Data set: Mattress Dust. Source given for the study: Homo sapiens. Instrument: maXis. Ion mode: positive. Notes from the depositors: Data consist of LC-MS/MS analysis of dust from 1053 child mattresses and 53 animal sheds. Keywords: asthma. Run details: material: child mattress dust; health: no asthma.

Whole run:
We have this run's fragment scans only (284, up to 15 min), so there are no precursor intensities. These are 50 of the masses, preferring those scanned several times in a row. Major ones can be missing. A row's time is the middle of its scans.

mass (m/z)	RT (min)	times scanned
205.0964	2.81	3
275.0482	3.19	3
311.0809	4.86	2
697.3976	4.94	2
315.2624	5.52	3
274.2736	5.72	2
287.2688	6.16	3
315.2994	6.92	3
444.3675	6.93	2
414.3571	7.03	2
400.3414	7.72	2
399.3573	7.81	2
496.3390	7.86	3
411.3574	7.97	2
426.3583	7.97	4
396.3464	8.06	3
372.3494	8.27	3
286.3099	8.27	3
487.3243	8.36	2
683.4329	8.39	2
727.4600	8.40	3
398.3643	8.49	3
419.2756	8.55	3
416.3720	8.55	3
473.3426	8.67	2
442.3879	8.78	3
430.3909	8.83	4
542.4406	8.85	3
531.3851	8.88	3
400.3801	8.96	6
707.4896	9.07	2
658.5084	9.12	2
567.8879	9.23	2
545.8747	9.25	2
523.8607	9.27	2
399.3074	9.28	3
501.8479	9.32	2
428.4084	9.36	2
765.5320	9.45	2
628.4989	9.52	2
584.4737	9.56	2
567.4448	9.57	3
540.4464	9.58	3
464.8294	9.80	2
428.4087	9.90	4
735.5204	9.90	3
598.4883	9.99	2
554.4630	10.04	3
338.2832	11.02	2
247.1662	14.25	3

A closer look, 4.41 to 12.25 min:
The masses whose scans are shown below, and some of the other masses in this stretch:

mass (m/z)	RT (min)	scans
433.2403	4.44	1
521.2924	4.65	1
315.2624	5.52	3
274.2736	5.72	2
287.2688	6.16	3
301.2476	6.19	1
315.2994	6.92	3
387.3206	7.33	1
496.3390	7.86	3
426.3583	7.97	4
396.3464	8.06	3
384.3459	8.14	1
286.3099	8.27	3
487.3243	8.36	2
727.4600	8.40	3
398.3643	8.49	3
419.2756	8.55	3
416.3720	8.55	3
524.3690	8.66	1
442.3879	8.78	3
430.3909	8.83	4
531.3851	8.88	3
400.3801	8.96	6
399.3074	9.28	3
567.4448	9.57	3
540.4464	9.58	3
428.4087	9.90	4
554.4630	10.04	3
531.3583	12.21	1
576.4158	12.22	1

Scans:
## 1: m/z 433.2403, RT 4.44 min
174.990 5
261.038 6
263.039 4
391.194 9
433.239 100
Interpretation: Likely formula C19H38O9 ([M+Na]+, ion C19H38NaO9+). A better scan would help confirm this.
Ranked candidates for C19H38O9 [M+Na]+:
- CCCCOCCOCCOCCOCCOCCOCCOCCC(=O)O, p=16%
- not listed, p=84%
Fragment ions:
- 263.039 C7H12NaO9+
- 391.194 C16H32NaO9+ loss of C3H6
- 433.239 C19H38NaO9+ (precursor)

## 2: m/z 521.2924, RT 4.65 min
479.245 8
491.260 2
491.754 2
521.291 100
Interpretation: Tentative composition C30H38FN4O3+.
Fragment ions:
- 479.245 C27H32FN4O3+ loss of C3H6
- 521.291 C30H38FN4O3+ (precursor)

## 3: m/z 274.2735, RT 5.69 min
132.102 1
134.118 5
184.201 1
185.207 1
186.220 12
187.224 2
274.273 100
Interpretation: Likely formula C16H36NO2 ([M]+, ion C16H36NO2+).
Ranked candidates for C16H36NO2 [M]+:
- decyl-[2-(2-hydroxyethoxy)ethyl]-dimethylazanium, CCCCCCCCCC[N+](C)(C)CCOCCO, p=19%
- decyl-(2-hydroxy-3-methoxypropyl)-dimethylazanium, CCCCCCCCCC[N+](C)(C)CC(O)COC, p=14%
- CCCCCCCCCC[N+](C)(C)CCC(O)CO (in silico), p=4%
- not listed, p=63%
Fragment ions:
- 132.102 C6H14NO2+
- 134.118 C6H16NO2+
- 186.220 C12H28N+ loss of C4H8O2
- 274.273 C16H36NO2+ (precursor)

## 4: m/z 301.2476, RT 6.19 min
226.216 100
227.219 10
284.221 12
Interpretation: Likely formula C16H32N2O3 ([M+H]+, ion C16H33N2O3+). Class: Carboxylic acids and derivatives.
Ranked candidates for C16H32N2O3 [M+H]+:
- 2-[2-(dodecanoylamino)ethylamino]acetic acid, CCCCCCCCCCCC(=O)NCCNCC(=O)O, p=15%
- not listed, p=85%
Fragment ions:
- 226.216 C14H28NO+ loss of C2H5NO2
- 284.221 C16H30NO3+ loss of NH3

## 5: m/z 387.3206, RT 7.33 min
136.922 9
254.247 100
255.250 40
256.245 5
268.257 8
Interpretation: Tentative composition C21H43N2O4+.
Ranked candidates for C21H42N2O4 [M+H]+:
- CCCCCCCCCCCCCC(=O)NCCN(CCO)CCC(=O)O, p=36%
- CCCCCCCCCCCCCC(=O)NCCN(CCO)C(C)C(=O)O, p=10%
- not listed, p=54%
Fragment ions:
- 254.247 C16H32NO+

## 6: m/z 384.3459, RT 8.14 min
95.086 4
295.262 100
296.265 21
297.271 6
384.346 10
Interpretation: Composition C23H46NO3+; not identified further.
Fragment ions:
- 95.086 C7H11+
- 295.262 C19H35O2+ loss of C4H11NO
- 384.346 C23H46NO3+ (precursor)

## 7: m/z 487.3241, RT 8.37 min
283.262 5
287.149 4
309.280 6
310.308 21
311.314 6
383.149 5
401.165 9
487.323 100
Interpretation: Tentative composition C24H48NaO8+. A better scan would help confirm this.

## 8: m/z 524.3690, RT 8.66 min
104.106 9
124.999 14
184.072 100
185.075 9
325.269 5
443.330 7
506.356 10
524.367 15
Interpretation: [M+H]+ of LPC 18:0, C26H54NO7P (rule-based lipid annotation). The spectrum gives chain length, not branching or attachment site.
Fragment ions:
- 104.106 C5H14NO+
- 124.999 C2H6O4P+
- 184.072 C5H15NO4P+
- 443.330 C25H48O4P+
- 506.356 C26H53NO6P+ loss of H2O
- 524.367 C26H55NO7P+ (precursor)

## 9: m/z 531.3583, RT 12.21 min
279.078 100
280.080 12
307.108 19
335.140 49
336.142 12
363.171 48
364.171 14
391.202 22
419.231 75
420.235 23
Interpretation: Likely formula C32H51O4P ([M+H]+, ion C32H52O4P+).
Ranked candidates for C32H51O4P [M+H]+:
- CCOP(=O)(Oc1c(C(C)(C)C)cc(C)cc1C(C)(C)C)Oc1c(C(C)(C)C)cc(C)cc1C(C)(C)C (in silico), p=9%
- bis(2,4-ditert-butyl-6-methylphenyl) ethyl phosphate, CCOP(=O)(Oc1c(C)cc(C(C)(C)C)cc1C(C)(C)C)Oc1c(C)cc(C(C)(C)C)cc1C(C)(C)C, p=8%
- not listed, p=83%
Fragment ions:
- 307.108 C16H20O4P+
- 335.140 C18H24O4P+
- 363.171 C20H28O4P+
- 391.202 C22H32O4P+
- 419.231 C24H36O4P+

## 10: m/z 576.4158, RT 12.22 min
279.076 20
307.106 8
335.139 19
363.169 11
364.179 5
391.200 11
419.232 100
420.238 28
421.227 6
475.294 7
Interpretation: Candidate ion formulas, none certain: C34H59NO4P+, score 0.09. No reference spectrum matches.

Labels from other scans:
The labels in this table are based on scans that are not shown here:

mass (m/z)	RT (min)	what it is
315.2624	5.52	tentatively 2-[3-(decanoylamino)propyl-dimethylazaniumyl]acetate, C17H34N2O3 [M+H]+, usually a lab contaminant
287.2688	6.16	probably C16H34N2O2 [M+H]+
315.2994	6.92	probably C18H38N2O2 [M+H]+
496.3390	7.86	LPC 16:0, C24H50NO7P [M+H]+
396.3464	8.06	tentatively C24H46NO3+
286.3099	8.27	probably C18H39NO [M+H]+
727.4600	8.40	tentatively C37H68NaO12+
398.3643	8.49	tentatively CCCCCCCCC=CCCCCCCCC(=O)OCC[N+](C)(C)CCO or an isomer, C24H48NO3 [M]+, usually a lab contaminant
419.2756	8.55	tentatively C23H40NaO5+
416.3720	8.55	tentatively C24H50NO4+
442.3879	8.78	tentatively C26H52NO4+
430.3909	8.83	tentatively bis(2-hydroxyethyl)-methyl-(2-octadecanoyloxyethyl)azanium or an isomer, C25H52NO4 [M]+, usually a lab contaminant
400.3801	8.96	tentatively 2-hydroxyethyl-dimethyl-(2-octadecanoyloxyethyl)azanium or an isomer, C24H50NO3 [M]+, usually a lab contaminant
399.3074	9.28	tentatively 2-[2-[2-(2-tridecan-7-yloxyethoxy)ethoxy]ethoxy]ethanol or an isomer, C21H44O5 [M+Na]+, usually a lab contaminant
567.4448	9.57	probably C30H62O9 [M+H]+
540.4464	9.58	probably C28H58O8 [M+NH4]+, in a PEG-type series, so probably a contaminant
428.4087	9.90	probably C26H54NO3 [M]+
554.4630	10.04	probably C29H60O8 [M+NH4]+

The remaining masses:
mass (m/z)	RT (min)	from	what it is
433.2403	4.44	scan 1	probably C19H38O9 [M+Na]+
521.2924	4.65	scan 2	tentatively C30H38FN4O3+
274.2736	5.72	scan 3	probably C16H36NO2 [M]+
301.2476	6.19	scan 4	probably C16H32N2O3 [M+H]+
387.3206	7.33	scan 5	tentatively C21H43N2O4+
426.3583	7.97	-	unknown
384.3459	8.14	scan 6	C23H46NO3+
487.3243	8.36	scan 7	tentatively C24H48NaO8+
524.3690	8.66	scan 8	LPC 18:0, C26H54NO7P [M+H]+
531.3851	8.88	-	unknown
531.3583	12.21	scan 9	probably C32H51O4P [M+H]+
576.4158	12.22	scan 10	unknown